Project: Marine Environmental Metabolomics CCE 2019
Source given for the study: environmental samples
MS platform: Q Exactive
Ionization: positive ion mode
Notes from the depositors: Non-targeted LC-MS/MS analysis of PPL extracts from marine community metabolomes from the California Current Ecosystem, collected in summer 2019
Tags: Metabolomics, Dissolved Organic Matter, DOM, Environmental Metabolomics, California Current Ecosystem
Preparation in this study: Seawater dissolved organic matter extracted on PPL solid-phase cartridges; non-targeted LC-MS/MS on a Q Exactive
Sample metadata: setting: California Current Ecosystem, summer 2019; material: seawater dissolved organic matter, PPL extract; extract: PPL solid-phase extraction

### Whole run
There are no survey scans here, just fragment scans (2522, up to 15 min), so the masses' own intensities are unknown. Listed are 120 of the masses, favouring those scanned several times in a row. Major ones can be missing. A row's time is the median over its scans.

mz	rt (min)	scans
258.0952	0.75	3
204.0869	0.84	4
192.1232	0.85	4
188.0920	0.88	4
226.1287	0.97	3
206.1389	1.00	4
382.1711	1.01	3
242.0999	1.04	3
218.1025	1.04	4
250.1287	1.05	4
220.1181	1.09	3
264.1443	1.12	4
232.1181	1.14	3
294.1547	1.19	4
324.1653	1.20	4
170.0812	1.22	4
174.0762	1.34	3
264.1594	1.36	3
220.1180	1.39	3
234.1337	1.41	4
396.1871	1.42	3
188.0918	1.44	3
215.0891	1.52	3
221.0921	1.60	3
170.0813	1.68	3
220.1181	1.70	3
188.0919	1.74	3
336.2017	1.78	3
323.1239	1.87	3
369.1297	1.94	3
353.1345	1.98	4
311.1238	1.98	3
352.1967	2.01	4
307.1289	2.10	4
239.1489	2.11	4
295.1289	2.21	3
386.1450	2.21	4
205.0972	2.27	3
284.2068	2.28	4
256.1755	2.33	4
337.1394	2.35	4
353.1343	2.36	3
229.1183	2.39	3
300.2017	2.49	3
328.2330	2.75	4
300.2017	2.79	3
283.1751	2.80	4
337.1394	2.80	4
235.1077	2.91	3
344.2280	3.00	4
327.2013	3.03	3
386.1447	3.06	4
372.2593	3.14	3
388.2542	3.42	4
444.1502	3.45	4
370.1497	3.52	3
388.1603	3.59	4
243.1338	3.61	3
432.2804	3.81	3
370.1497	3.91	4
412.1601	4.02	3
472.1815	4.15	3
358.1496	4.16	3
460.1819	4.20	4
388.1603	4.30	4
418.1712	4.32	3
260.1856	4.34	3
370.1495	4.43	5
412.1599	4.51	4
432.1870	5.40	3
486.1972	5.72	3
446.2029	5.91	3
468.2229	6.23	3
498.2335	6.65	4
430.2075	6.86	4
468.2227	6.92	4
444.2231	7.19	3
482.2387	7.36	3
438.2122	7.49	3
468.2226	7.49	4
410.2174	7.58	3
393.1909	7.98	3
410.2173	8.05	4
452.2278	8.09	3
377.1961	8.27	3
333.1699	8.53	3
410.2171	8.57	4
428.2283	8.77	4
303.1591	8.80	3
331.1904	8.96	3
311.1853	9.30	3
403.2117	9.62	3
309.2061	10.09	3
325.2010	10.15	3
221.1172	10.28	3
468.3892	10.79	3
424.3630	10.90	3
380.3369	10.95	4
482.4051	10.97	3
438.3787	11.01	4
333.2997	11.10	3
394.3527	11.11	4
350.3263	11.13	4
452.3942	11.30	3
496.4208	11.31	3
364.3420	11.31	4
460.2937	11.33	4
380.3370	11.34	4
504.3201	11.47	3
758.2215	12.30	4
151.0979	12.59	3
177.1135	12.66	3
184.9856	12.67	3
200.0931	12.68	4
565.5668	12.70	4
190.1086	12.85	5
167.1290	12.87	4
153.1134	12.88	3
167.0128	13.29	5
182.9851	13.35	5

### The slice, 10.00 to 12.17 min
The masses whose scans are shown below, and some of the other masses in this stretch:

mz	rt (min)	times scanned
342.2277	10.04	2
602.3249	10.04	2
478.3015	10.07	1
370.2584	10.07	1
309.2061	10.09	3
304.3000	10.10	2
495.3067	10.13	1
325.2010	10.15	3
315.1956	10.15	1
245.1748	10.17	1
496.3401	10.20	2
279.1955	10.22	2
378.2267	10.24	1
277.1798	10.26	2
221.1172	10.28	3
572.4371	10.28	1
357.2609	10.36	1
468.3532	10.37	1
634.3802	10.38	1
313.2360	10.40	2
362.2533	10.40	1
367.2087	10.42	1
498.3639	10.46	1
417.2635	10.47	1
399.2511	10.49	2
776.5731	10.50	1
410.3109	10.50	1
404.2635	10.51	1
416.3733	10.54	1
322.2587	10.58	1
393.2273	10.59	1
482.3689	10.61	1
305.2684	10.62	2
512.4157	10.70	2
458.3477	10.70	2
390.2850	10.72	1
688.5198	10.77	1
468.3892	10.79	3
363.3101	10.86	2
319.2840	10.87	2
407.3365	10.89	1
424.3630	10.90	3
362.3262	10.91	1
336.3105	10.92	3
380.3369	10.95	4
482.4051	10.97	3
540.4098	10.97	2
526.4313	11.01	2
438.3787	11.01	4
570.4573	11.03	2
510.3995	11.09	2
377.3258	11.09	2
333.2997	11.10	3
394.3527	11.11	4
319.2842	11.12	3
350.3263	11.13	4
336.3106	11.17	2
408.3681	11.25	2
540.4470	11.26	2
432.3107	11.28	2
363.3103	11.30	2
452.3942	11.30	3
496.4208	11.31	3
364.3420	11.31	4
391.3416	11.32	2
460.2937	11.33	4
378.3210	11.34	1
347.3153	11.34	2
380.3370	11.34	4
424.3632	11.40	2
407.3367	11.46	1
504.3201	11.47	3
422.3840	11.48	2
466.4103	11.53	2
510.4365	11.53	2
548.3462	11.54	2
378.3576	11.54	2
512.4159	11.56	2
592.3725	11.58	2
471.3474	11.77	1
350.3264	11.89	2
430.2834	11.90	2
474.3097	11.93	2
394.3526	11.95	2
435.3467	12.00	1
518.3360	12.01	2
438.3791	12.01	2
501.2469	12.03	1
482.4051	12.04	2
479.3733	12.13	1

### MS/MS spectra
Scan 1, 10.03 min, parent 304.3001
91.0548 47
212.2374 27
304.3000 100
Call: Benzododecinium, CCCCCCCCCCCC[N+](C)(C)Cc1ccccc1 or a close isomer (C21H38N, [M]+). Confidence 0.97. Class: Benzene and substituted derivatives.
Assigned peaks: m/z 91.0548 C7H7+; m/z 212.2374 C14H30N+ loss of C7H8; m/z 304.3000 C21H38N+ precursor

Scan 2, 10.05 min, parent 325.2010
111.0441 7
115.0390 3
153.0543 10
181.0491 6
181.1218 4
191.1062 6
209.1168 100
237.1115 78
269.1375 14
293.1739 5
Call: Ion formula C18H29O5+; adduct and structure open. A better scan would help confirm this.

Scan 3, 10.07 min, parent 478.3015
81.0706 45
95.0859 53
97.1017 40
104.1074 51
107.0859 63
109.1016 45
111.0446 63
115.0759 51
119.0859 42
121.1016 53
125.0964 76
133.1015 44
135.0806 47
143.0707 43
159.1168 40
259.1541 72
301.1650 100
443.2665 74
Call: Best ion formula, uncertain: C23H44NO9+. Confidence 0.53.
Assigned peaks: m/z 81.0706 C6H9+; m/z 95.0859 C7H11+; m/z 97.1017 C7H13+; m/z 104.1074 C5H14NO+; m/z 107.0859 C8H11+; m/z 109.1016 C8H13+; m/z 111.0446 C6H7O2+; m/z 115.0759 C6H11O2+; m/z 119.0859 C9H11+; m/z 121.1016 C9H13+; m/z 125.0964 C8H13O+; m/z 133.1015 C10H13+; m/z 135.0806 C9H11O+; m/z 143.0707 C7H11O3+; m/z 159.1168 C12H15+; m/z 259.1541 C13H23O5+; m/z 301.1650 C15H25O6+; m/z 443.2665 C23H39O8+ loss of H2O + NH3

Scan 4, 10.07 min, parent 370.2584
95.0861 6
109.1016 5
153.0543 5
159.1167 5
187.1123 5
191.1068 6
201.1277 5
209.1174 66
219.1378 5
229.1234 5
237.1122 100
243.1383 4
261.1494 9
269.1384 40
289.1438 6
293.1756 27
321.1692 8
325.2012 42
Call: Best ion formula, uncertain: C20H36NO5+. Confidence 0.58.
Assigned peaks: m/z 95.0861 C7H11+; m/z 109.1016 C8H13+; m/z 153.0543 C8H9O3+; m/z 159.1167 C12H15+; m/z 187.1123 C13H15O+; m/z 191.1068 C12H15O2+; m/z 201.1277 C14H17O+; m/z 209.1174 C12H17O3+; m/z 269.1384 C14H21O5+; m/z 293.1756 C17H25O4+; m/z 325.2012 C18H29O5+ loss of C2H7N

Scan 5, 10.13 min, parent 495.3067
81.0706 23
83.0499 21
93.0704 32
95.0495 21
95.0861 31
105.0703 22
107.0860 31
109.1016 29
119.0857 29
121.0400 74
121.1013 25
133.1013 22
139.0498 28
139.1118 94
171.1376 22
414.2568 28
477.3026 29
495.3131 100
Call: Fragments with one fitting formula: 139.1118 C9H15O+, 133.1013 C10H13+, 121.1013 C9H13+, 119.0857 C9H11+, 109.1016 C8H13+, 107.0860 C8H11+, 105.0703 C8H9+, 95.0861 C7H11+, 95.0495 C6H7O+, 93.0704 C7H9+, 83.0499 C5H7O+, 81.0706 C6H9+. Candidate ion formulas, none certain: C26H43N2O7+, score 0.37.

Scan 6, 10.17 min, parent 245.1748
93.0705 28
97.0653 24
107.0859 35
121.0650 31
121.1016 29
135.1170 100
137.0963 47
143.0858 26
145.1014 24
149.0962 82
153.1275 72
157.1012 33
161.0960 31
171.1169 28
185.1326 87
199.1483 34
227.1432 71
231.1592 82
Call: Likely formula C13H24O4 ([M+H]+, ion C13H25O4+). Confidence 0.97.
Assigned peaks: m/z 93.0705 C7H9+; m/z 97.0653 C6H9O+; m/z 107.0859 C8H11+; m/z 121.0650 C8H9O+; m/z 121.1016 C9H13+; m/z 135.1170 C10H15+; m/z 143.0858 C11H11+; m/z 145.1014 C11H13+; m/z 149.0962 C10H13O+; m/z 153.1275 C10H17O+ loss of C3H8O3; m/z 157.1012 C12H13+; m/z 161.0960 C11H13O+; m/z 231.1592 C12H23O4+ loss of CH2

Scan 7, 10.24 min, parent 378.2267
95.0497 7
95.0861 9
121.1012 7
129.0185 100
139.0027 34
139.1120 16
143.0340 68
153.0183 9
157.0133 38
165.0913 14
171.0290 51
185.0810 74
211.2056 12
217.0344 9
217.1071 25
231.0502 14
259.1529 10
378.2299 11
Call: Best ion formula, uncertain: C21H32NO5+. A better scan would help confirm this. Confidence 0.85.
Assigned peaks: m/z 95.0497 C6H7O+; m/z 95.0861 C7H11+; m/z 121.1012 C9H13+; m/z 129.0185 C5H5O4+; m/z 139.1120 C9H15O+; m/z 143.0340 C6H7O4+; m/z 153.0183 C7H5O4+; m/z 157.0133 C6H5O5+; m/z 165.0913 C10H13O2+; m/z 171.0290 C7H7O5+; m/z 185.0810 C9H13O4+; m/z 211.2056 C14H27O+; m/z 217.1071 C10H17O5+; m/z 378.2299 C21H32NO5+ precursor

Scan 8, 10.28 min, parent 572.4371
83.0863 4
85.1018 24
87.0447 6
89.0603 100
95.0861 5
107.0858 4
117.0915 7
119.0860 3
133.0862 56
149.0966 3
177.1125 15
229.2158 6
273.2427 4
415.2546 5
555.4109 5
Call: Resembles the [M+NH4]+ spectrum of Polidocanol (CCCCCCCCCCCCOCCOCCOCCOCCOCCOCCOCCOCCOCCO, m/z 600.4681); the precursor differs by -C2H4. 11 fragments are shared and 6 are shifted. Formula C28H58O10, [M+NH4]+. The scaffold is a hypothesis.
Assigned peaks: m/z 83.0863 C6H11+; m/z 85.1018 C6H13+; m/z 87.0447 C4H7O2+; m/z 89.0603 C4H9O2+; m/z 117.0915 C6H13O2+; m/z 133.0862 C6H13O3+; m/z 177.1125 C8H17O4+; m/z 273.2427 C16H33O3+; m/z 415.2546 C18H39O10+; m/z 555.4109 C28H59O10+ loss of NH3

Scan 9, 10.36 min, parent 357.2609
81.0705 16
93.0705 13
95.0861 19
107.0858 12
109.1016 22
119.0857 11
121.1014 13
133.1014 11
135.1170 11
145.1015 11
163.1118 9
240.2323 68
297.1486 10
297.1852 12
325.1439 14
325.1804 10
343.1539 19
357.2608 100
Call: Likely formula C18H38O5 ([M+Na]+, ion C18H38NaO5+). Confidence 0.92. Class: Organooxygen compounds. Another ion of the same compound would help confirm this.
Assigned peaks: m/z 81.0705 C6H9+; m/z 93.0705 C7H9+; m/z 95.0861 C7H11+; m/z 107.0858 C8H11+; m/z 109.1016 C8H13+; m/z 119.0857 C9H11+; m/z 121.1014 C9H13+; m/z 133.1014 C10H13+; m/z 135.1170 C10H15+; m/z 145.1015 C11H13+; m/z 163.1118 C11H15O+; m/z 357.2608 C18H38NaO5+ precursor

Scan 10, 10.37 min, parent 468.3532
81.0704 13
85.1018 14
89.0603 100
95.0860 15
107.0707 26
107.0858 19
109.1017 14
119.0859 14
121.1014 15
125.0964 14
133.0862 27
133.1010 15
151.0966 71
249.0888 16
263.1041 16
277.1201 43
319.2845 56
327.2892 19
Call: Likely formula C23H46O8 ([M+NH4]+, ion C23H50NO8+). Confidence 0.93.
Assigned peaks: m/z 81.0704 C6H9+; m/z 85.1018 C6H13+; m/z 89.0603 C4H9O2+; m/z 95.0860 C7H11+; m/z 107.0707 C4H11O3+; m/z 107.0858 C8H11+; m/z 109.1017 C8H13+; m/z 119.0859 C9H11+; m/z 121.1014 C9H13+; m/z 125.0964 C8H13O+; m/z 133.0862 C6H13O3+; m/z 133.1010 C10H13+; m/z 151.0966 C6H15O4+; m/z 319.2845 C18H39O4+

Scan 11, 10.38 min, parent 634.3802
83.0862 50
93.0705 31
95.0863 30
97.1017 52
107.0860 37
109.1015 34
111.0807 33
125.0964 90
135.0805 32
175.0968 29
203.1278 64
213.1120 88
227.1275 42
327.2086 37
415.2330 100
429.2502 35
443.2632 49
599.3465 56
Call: Likely formula C31H52O12 ([M+NH4]+, ion C31H56NO12+). Confidence 0.99.
Assigned peaks: m/z 83.0862 C6H11+; m/z 93.0705 C7H9+; m/z 95.0863 C7H11+; m/z 97.1017 C7H13+; m/z 107.0860 C8H11+; m/z 109.1015 C8H13+; m/z 111.0807 C7H11O+; m/z 125.0964 C8H13O+; m/z 135.0805 C9H11O+; m/z 175.0968 C8H15O4+; m/z 203.1278 C10H19O4+; m/z 213.1120 C11H17O4+; m/z 227.1275 C12H19O4+; m/z 415.2330 C21H35O8+; m/z 429.2502 C22H37O8+

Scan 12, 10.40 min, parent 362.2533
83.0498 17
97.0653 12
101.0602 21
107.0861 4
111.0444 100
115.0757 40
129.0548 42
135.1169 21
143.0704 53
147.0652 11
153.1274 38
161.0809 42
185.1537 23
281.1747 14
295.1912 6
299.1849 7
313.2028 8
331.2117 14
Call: Ion formula C18H36NO6+; adduct and structure open. Confidence 1.00. Class: Fatty Acyls.
Assigned peaks: m/z 83.0498 C5H7O+; m/z 97.0653 C6H9O+; m/z 101.0602 C5H9O2+; m/z 111.0444 C6H7O2+; m/z 115.0757 C6H11O2+; m/z 129.0548 C6H9O3+; m/z 135.1169 C10H15+; m/z 143.0704 C7H11O3+; m/z 147.0652 C6H11O4+; m/z 153.1274 C10H17O+; m/z 161.0809 C7H13O4+; m/z 185.1537 C11H21O2+; m/z 281.1747 C16H25O4+; m/z 295.1912 C17H27O4+; m/z 313.2028 C17H29O5+; m/z 331.2117 C17H31O6+ loss of CH5N

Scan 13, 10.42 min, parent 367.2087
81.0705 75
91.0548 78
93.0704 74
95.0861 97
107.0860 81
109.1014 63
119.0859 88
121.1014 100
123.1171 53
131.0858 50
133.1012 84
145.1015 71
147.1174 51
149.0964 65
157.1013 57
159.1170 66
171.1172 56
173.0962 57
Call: Ion formula C18H32NaO6+; adduct and structure open. Another ion of the same compound would help confirm this. Confidence 0.93.
Assigned peaks: m/z 81.0705 C6H9+; m/z 91.0548 C7H7+; m/z 93.0704 C7H9+; m/z 95.0861 C7H11+; m/z 107.0860 C8H11+; m/z 109.1014 C8H13+; m/z 119.0859 C9H11+; m/z 121.1014 C9H13+; m/z 123.1171 C9H15+; m/z 131.0858 C10H11+; m/z 133.1012 C10H13+; m/z 145.1015 C11H13+; m/z 147.1174 C11H15+; m/z 149.0964 C10H13O+; m/z 157.1013 C12H13+; m/z 159.1170 C12H15+; m/z 171.1172 C13H15+; m/z 173.0962 C12H13O+

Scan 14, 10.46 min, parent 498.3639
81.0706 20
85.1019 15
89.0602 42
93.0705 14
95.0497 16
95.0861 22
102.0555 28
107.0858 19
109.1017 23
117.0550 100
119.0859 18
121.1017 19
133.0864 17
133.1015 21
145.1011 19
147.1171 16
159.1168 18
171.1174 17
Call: Best ion formula, uncertain: C24H52NO9+. This spectrum alone may not be enough to confirm it. Confidence 0.67.
Assigned peaks: m/z 81.0706 C6H9+; m/z 85.1019 C6H13+; m/z 89.0602 C4H9O2+; m/z 93.0705 C7H9+; m/z 95.0497 C6H7O+; m/z 95.0861 C7H11+; m/z 107.0858 C8H11+; m/z 109.1017 C8H13+; m/z 117.0550 C5H9O3+; m/z 119.0859 C9H11+; m/z 121.1017 C9H13+; m/z 133.0864 C6H13O3+; m/z 133.1015 C10H13+; m/z 145.1011 C11H13+; m/z 147.1171 C11H15+; m/z 159.1168 C12H15+; m/z 171.1174 C13H15+

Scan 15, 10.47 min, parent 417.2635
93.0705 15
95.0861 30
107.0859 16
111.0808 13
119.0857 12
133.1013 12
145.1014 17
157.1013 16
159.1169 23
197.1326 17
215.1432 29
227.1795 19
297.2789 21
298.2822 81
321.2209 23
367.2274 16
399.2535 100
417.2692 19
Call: Ion formula C25H37O5+; adduct and structure open. Confidence 0.99.
Assigned peaks: m/z 93.0705 C7H9+; m/z 95.0861 C7H11+; m/z 107.0859 C8H11+; m/z 111.0808 C7H11O+; m/z 119.0857 C9H11+; m/z 133.1013 C10H13+; m/z 145.1014 C11H13+; m/z 157.1013 C12H13+; m/z 159.1169 C12H15+; m/z 197.1326 C15H17+; m/z 215.1432 C15H19O+; m/z 227.1795 C17H23+; m/z 367.2274 C24H31O3+; m/z 399.2535 C25H35O4+ loss of H2O; m/z 417.2692 C25H37O5+ precursor

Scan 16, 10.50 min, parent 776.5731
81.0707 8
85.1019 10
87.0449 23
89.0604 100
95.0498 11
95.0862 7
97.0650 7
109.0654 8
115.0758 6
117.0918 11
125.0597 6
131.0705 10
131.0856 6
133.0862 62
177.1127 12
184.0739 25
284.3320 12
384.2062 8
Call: Likely formula C38H78O14 ([M+NH4]+, ion C38H82NO14+). Confidence 0.85.
Assigned peaks: m/z 81.0707 C6H9+; m/z 85.1019 C6H13+; m/z 87.0449 C4H7O2+; m/z 89.0604 C4H9O2+; m/z 95.0498 C6H7O+; m/z 95.0862 C7H11+; m/z 97.0650 C6H9O+; m/z 109.0654 C7H9O+; m/z 115.0758 C6H11O2+; m/z 117.0918 C6H13O2+; m/z 125.0597 C7H9O2+; m/z 131.0705 C6H11O3+; m/z 131.0856 C10H11+; m/z 133.0862 C6H13O3+; m/z 177.1127 C8H17O4+; m/z 284.3320 C19H42N+

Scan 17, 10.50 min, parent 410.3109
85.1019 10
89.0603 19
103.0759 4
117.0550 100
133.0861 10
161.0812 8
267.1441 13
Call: Likely formula C20H40O7 ([M+NH4]+, ion C20H44NO7+). Confidence 0.97. Class: Carboxylic acids and derivatives.
Candidates for C20H40O7 [M+NH4]+, with the chance of each: CCCCCCCCCOCCOCCOCCOCCOCC(=O)OC (in silico) (21%); something else (79%)
Assigned peaks: m/z 85.1019 C6H13+; m/z 89.0603 C4H9O2+; m/z 103.0759 C5H11O2+; m/z 117.0550 C5H9O3+; m/z 133.0861 C6H13O3+; m/z 161.0812 C7H13O4+; m/z 267.1441 C11H23O7+

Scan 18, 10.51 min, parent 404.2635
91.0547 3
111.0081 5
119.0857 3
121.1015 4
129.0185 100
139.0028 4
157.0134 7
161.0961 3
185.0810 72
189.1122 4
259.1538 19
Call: Likely formula C20H34O7 ([M+NH4]+, ion C20H38NO7+). Confidence 0.84. Class: Carboxylic acids and derivatives.
Assigned peaks: m/z 111.0081 C5H3O3+; m/z 129.0185 C5H5O4+; m/z 157.0134 C6H5O5+; m/z 185.0810 C9H13O4+; m/z 259.1538 C13H23O5+

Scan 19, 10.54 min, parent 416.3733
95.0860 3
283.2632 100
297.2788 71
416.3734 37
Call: Ion formula C24H50NO4+; adduct and structure open. Confidence 0.98. Class: Fatty Acyls.
Assigned peaks: m/z 283.2632 C18H35O2+; m/z 297.2788 C19H37O2+; m/z 416.3734 C24H50NO4+ precursor

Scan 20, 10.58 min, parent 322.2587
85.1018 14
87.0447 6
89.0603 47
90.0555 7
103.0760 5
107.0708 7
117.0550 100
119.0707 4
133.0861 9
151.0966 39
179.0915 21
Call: Likely formula C16H32O5 ([M+NH4]+, ion C16H36NO5+). Confidence 0.98.
Assigned peaks: m/z 85.1018 C6H13+; m/z 87.0447 C4H7O2+; m/z 89.0603 C4H9O2+; m/z 103.0760 C5H11O2+; m/z 107.0708 C4H11O3+; m/z 117.0550 C5H9O3+; m/z 133.0861 C6H13O3+; m/z 151.0966 C6H15O4+; m/z 179.0915 C7H15O5+

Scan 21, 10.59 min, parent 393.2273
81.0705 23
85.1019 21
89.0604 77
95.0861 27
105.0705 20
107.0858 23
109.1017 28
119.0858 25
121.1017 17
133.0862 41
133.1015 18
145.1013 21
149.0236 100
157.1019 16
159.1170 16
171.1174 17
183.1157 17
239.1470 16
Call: Likely formula C22H32O6 ([M+H]+, ion C22H33O6+). Confidence 0.96.
Assigned peaks: m/z 81.0705 C6H9+; m/z 85.1019 C6H13+; m/z 95.0861 C7H11+; m/z 105.0705 C8H9+; m/z 107.0858 C8H11+; m/z 109.1017 C8H13+; m/z 119.0858 C9H11+; m/z 121.1017 C9H13+; m/z 133.1015 C10H13+; m/z 145.1013 C11H13+; m/z 149.0236 C8H5O3+; m/z 157.1019 C12H13+; m/z 159.1170 C12H15+; m/z 171.1174 C13H15+

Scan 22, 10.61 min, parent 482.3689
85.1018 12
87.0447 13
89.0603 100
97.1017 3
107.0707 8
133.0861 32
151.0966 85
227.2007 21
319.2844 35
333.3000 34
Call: Likely formula C24H48O8 ([M+NH4]+, ion C24H52NO8+). Confidence 0.96.
Candidates for C24H48O8 [M+NH4]+, with the chance of each: CCCCCCCCCCCC(=O)OCCOCCOCCOCCOCCOCCO (14%); something else (86%)
Assigned peaks: m/z 85.1018 C6H13+; m/z 87.0447 C4H7O2+; m/z 89.0603 C4H9O2+; m/z 107.0707 C4H11O3+; m/z 133.0861 C6H13O3+; m/z 151.0966 C6H15O4+; m/z 227.2007 C14H27O2+; m/z 319.2844 C18H39O4+; m/z 333.3000 C19H41O4+

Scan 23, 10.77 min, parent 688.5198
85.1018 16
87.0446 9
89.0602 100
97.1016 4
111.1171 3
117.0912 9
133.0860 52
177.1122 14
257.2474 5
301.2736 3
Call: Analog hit: Polidocanol | CCCCCCCCCCCCOCCOCCOCCOCCOCCOCCOCCOCCOCCO | [M+NH4]+ | delta +88.0524 | +C4H8O2. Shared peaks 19, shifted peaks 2. So [M+NH4]+ of C34H70O12. Treat the relationship as a lead only.
Assigned peaks: m/z 85.1018 C6H13+; m/z 87.0446 C4H7O2+; m/z 89.0602 C4H9O2+; m/z 97.1016 C7H13+; m/z 111.1171 C8H15+; m/z 117.0912 C6H13O2+; m/z 133.0860 C6H13O3+; m/z 177.1122 C8H17O4+; m/z 257.2474 C16H33O2+; m/z 301.2736 C18H37O3+

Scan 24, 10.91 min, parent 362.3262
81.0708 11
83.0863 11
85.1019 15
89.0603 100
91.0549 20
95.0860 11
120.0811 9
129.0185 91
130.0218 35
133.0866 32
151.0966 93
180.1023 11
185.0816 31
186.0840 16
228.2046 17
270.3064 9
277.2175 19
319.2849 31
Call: Best ion formula, uncertain: C20H44NO4+. Confidence 0.65.
Assigned peaks: m/z 81.0708 C6H9+; m/z 83.0863 C6H11+; m/z 85.1019 C6H13+; m/z 91.0549 C7H7+; m/z 95.0860 C7H11+; m/z 120.0811 C8H10N+; m/z 151.0966 C6H15O4+; m/z 319.2849 C18H39O4+ loss of C2H5N

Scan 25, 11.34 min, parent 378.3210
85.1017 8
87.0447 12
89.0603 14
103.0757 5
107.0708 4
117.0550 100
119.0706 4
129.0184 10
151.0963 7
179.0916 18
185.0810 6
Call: [M+NH4]+ of C20H40O5; a weak lead is methyl 2-[2-(2-tridecoxyethoxy)ethoxy]acetate, CCCCCCCCCCCCCOCCOCCOCC(=O)OC or something close to it. Confidence 0.53.
Assigned peaks: m/z 85.1017 C6H13+; m/z 87.0447 C4H7O2+; m/z 103.0757 C5H11O2+; m/z 117.0550 C5H9O3+; m/z 151.0963 C6H15O4+; m/z 179.0916 C7H15O5+

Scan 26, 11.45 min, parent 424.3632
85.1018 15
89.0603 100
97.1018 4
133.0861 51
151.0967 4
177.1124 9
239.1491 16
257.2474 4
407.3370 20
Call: Likely Laureth-5, CCCCCCCCCCCCOCCOCCOCCOCCOCCO or a close isomer (C22H46O6, [M+NH4]+). Confidence 0.82. Class: Organooxygen compounds.
Assigned peaks: m/z 85.1018 C6H13+; m/z 97.1018 C7H13+; m/z 239.1491 C10H23O6+; m/z 407.3370 C22H47O6+ loss of NH3

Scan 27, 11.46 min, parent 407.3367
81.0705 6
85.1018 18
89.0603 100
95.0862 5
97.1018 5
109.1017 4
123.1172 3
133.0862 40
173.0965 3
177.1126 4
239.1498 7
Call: Appears at about the same time as scan 26, and the two masses fit one molecule, C22H46O6, as [M+NH4]+ there and [M+H]+ here. [M+H]+ of C22H46O6. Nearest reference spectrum Laureth-5, CCCCCCCCCCCCOCCOCCOCCOCCOCCO; the fit is partial, so an isomer is as likely. Chain, branch and double-bond positions are not determined. Belongs to Organic oxygen compounds / Organooxygen compounds.
Assigned peaks: m/z 85.1018 C6H13+; m/z 97.1018 C7H13+; m/z 239.1498 C10H23O6+

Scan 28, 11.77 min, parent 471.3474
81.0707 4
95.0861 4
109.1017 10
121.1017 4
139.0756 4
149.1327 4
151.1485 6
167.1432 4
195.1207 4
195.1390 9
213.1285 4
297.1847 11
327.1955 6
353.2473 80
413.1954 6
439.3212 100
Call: Likely formula C30H46O4 ([M+H]+, ion C30H47O4+). Confidence 0.87.
Assigned peaks: m/z 81.0707 C6H9+; m/z 95.0861 C7H11+; m/z 109.1017 C8H13+; m/z 121.1017 C9H13+; m/z 139.0756 C8H11O2+; m/z 151.1485 C11H19+; m/z 167.1432 C11H19O+; m/z 195.1390 C12H19O2+; m/z 327.1955 C21H27O3+; m/z 439.3212 C29H43O3+ loss of CH4O

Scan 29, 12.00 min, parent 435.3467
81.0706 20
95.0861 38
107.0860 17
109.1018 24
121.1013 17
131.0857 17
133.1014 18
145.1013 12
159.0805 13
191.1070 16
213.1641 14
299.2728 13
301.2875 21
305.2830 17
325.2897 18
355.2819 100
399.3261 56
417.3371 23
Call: Ion formula C27H47O4+; adduct and structure open. Confidence 1.00.
Assigned peaks: m/z 81.0706 C6H9+; m/z 95.0861 C7H11+; m/z 107.0860 C8H11+; m/z 109.1018 C8H13+; m/z 121.1013 C9H13+; m/z 131.0857 C10H11+; m/z 133.1014 C10H13+; m/z 145.1013 C11H13+; m/z 159.0805 C11H11O+; m/z 191.1070 C12H15O2+; m/z 213.1641 C16H21+; m/z 325.2897 C24H37+; m/z 399.3261 C27H43O2+ loss of 2 H2O; m/z 417.3371 C27H45O3+ loss of H2O

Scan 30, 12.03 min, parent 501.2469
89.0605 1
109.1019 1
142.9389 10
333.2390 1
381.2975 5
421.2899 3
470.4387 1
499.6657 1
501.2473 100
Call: Fragments with one fitting formula: 109.1019 C8H13+, 89.0605 C4H9O2+.

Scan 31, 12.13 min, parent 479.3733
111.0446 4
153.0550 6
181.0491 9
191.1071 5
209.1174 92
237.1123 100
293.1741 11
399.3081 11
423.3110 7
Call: Likely formula C29H50O5 ([M+H]+, ion C29H51O5+). Confidence 0.86.
Assigned peaks: m/z 111.0446 C6H7O2+; m/z 153.0550 C8H9O3+; m/z 181.0491 C9H9O4+; m/z 191.1071 C12H15O2+; m/z 209.1174 C12H17O3+; m/z 237.1123 C13H17O4+; m/z 423.3110 C25H43O5+ loss of C4H8

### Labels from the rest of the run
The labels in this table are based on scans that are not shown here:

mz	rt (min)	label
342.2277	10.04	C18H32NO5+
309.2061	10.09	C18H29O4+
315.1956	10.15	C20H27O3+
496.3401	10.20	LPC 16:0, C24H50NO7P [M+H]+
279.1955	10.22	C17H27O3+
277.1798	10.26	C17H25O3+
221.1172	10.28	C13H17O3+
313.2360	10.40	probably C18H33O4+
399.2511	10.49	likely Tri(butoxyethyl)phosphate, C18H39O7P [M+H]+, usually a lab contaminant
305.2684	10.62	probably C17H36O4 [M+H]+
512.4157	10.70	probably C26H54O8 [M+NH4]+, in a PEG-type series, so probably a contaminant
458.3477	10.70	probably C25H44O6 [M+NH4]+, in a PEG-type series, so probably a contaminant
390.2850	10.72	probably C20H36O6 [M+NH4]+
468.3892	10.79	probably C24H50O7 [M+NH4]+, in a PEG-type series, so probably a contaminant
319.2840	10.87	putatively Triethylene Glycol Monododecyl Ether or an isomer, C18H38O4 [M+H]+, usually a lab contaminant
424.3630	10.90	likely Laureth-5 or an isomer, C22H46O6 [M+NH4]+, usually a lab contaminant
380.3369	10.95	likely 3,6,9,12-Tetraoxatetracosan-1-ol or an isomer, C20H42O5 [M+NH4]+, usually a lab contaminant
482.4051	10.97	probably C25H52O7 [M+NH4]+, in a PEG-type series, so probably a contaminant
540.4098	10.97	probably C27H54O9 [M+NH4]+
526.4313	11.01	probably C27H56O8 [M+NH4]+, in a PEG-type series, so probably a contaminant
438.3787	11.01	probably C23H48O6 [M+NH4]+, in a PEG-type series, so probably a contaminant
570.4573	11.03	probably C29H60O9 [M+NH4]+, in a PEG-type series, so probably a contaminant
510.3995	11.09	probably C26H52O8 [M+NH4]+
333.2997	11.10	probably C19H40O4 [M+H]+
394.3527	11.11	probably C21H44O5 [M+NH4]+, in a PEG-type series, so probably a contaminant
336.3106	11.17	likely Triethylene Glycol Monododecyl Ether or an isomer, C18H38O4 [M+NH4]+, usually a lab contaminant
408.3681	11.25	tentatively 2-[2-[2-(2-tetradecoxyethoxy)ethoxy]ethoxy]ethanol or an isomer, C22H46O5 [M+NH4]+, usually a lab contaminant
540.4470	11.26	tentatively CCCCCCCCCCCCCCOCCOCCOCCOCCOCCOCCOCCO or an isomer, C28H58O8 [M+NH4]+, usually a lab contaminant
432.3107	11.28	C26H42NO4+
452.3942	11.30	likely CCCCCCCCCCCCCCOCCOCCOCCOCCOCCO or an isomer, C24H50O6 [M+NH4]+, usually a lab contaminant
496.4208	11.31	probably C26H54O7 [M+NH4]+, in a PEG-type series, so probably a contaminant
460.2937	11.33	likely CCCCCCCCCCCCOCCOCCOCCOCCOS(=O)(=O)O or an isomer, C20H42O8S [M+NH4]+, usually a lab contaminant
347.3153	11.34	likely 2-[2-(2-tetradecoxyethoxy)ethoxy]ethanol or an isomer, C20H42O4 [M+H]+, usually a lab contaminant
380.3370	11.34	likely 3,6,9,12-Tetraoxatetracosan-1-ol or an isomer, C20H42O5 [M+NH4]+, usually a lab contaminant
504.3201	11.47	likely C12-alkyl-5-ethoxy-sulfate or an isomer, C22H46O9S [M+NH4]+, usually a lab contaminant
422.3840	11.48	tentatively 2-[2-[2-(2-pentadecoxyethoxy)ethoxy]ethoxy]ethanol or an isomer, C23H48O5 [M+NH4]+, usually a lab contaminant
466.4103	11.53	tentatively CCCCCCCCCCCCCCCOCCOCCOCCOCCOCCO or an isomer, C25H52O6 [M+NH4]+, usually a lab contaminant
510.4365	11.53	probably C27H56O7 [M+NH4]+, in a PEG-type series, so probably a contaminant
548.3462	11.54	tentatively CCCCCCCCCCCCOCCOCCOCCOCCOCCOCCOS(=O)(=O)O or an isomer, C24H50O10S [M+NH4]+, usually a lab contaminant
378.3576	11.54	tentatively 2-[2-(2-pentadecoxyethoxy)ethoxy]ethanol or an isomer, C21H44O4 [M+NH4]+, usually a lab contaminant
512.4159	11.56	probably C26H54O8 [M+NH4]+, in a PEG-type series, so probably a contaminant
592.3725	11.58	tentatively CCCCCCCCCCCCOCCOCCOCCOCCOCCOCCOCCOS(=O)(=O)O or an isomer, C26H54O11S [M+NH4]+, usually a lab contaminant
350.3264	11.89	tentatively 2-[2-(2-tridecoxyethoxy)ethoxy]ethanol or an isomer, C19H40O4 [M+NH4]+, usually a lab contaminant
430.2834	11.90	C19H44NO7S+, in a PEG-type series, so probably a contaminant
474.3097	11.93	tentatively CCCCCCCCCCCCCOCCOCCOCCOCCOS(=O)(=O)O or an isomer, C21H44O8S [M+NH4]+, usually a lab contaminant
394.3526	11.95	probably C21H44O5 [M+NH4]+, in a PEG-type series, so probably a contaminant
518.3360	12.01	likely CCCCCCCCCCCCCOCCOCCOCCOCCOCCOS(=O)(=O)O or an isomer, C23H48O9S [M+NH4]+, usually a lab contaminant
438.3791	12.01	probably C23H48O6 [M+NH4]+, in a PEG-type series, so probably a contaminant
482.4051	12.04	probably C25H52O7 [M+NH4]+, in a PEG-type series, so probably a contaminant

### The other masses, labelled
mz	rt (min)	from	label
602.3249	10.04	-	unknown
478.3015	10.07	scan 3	tentatively C23H44NO9+
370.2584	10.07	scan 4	tentatively C20H36NO5+
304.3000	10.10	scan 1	Benzododecinium or an isomer, C21H38N [M]+, usually a lab contaminant
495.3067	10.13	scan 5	unknown
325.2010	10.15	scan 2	probably C18H29O5+
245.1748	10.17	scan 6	probably C13H24O4 [M+H]+
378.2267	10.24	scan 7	tentatively C21H32NO5+
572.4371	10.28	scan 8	probably C28H58O10 [M+NH4]+
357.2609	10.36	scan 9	probably C18H38O5 [M+Na]+
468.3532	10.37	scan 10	probably C23H46O8 [M+NH4]+
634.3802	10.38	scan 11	probably C31H52O12 [M+NH4]+
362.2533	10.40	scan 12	C18H36NO6+
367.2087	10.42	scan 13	probably C18H32NaO6+
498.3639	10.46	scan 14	tentatively C24H52NO9+
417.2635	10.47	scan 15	C25H37O5+
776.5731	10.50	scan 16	probably C38H78O14 [M+NH4]+, in a PEG-type series, so probably a contaminant
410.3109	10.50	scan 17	probably C20H40O7 [M+NH4]+
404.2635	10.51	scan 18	probably C20H34O7 [M+NH4]+
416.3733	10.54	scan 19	C24H50NO4+
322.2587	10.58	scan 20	probably C16H32O5 [M+NH4]+
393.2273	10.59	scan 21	probably C22H32O6 [M+H]+
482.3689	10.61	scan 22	probably C24H48O8 [M+NH4]+
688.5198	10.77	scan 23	probably C34H70O12 [M+NH4]+, in a PEG-type series, so probably a contaminant
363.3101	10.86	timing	probably [M+H]+ of the molecule that gives 380.3369 (likely 3,6,9,12-Tetraoxatetracosan-1-ol or an isomer), usually a lab contaminant
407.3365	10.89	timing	probably [M+H]+ of the molecule that gives 424.3630 (likely Laureth-5 or an isomer), usually a lab contaminant
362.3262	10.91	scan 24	tentatively C20H44NO4+
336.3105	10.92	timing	probably [M+NH4]+ of the molecule that gives 319.2840 (putatively Triethylene Glycol Monododecyl Ether or an isomer), usually a lab contaminant
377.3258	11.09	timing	probably [M+H]+ of the molecule that gives 394.3527 (C21H44O5), in a PEG-type series, so probably a contaminant
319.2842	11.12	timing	probably [M+H]+ of the molecule that gives 336.3106 (likely Triethylene Glycol Monododecyl Ether or an isomer), usually a lab contaminant
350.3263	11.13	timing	probably [M+NH4]+ of the molecule that gives 333.2997 (C19H40O4)
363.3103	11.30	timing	probably [M+H]+ of the molecule that gives 380.3370 (likely 3,6,9,12-Tetraoxatetracosan-1-ol or an isomer), usually a lab contaminant
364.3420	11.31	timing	probably [M+NH4]+ of the molecule that gives 347.3153 (likely 2-[2-(2-tetradecoxyethoxy)ethoxy]ethanol or an isomer), usually a lab contaminant
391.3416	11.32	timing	probably [M+H]+ of the molecule that gives 408.3681 (C22H46O5), usually a lab contaminant
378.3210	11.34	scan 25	tentatively methyl 2-[2-(2-tridecoxyethoxy)ethoxy]acetate or an isomer, C20H40O5 [M+NH4]+, usually a lab contaminant
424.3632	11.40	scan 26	likely Laureth-5 or an isomer, C22H46O6 [M+NH4]+, usually a lab contaminant
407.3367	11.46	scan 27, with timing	probably [M+H]+ of the molecule that gives 424.3632 (likely Laureth-5 or an isomer), usually a lab contaminant
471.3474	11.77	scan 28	probably C30H46O4 [M+H]+
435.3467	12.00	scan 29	C27H47O4+
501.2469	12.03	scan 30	unknown
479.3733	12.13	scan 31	probably C29H50O5 [M+H]+

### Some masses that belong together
- At 10.87 min, 2 masses probably come from one molecule, putatively Triethylene Glycol Monododecyl Ether or an isomer (C18H38O4), usually a lab contaminant: 319.2840 [M+H]+ and 336.3105 [M+NH4]+.
- At 10.90 min, 2 masses probably come from one molecule, likely Laureth-5 or an isomer (C22H46O6), usually a lab contaminant: 424.3630 [M+NH4]+ and 407.3365 [M+H]+.
- At 10.95 min, 2 masses probably come from one molecule, likely 3,6,9,12-Tetraoxatetracosan-1-ol or an isomer (C20H42O5), usually a lab contaminant: 380.3369 [M+NH4]+ and 363.3101 [M+H]+.
- At 11.10 min, 2 masses probably come from one molecule, C19H40O4: 333.2997 [M+H]+ and 350.3263 [M+NH4]+.
- At 11.11 min, 2 masses probably come from one molecule, C21H44O5, in a PEG-type series, so probably a contaminant: 394.3527 [M+NH4]+ and 377.3258 [M+H]+.
- At 11.17 min, 2 masses probably come from one molecule, likely Triethylene Glycol Monododecyl Ether or an isomer (C18H38O4), usually a lab contaminant: 336.3106 [M+NH4]+ and 319.2842 [M+H]+.
- At 11.25 min, 2 masses probably come from one molecule, tentatively 2-[2-[2-(2-tetradecoxyethoxy)ethoxy]ethoxy]ethanol or an isomer (C22H46O5), usually a lab contaminant: 408.3681 [M+NH4]+ and 391.3416 [M+H]+.
- At 11.34 min, 2 masses probably come from one molecule, likely 2-[2-(2-tetradecoxyethoxy)ethoxy]ethanol or an isomer (C20H42O4), usually a lab contaminant: 347.3153 [M+H]+ and 364.3420 [M+NH4]+.
- At 11.34 min, 2 masses probably come from one molecule, likely 3,6,9,12-Tetraoxatetracosan-1-ol or an isomer (C20H42O5), usually a lab contaminant: 380.3370 [M+NH4]+ and 363.3103 [M+H]+.
- At 11.40 min, 2 masses probably come from one molecule, likely Laureth-5 or an isomer (C22H46O6), usually a lab contaminant: 424.3632 [M+NH4]+ and 407.3367 [M+H]+.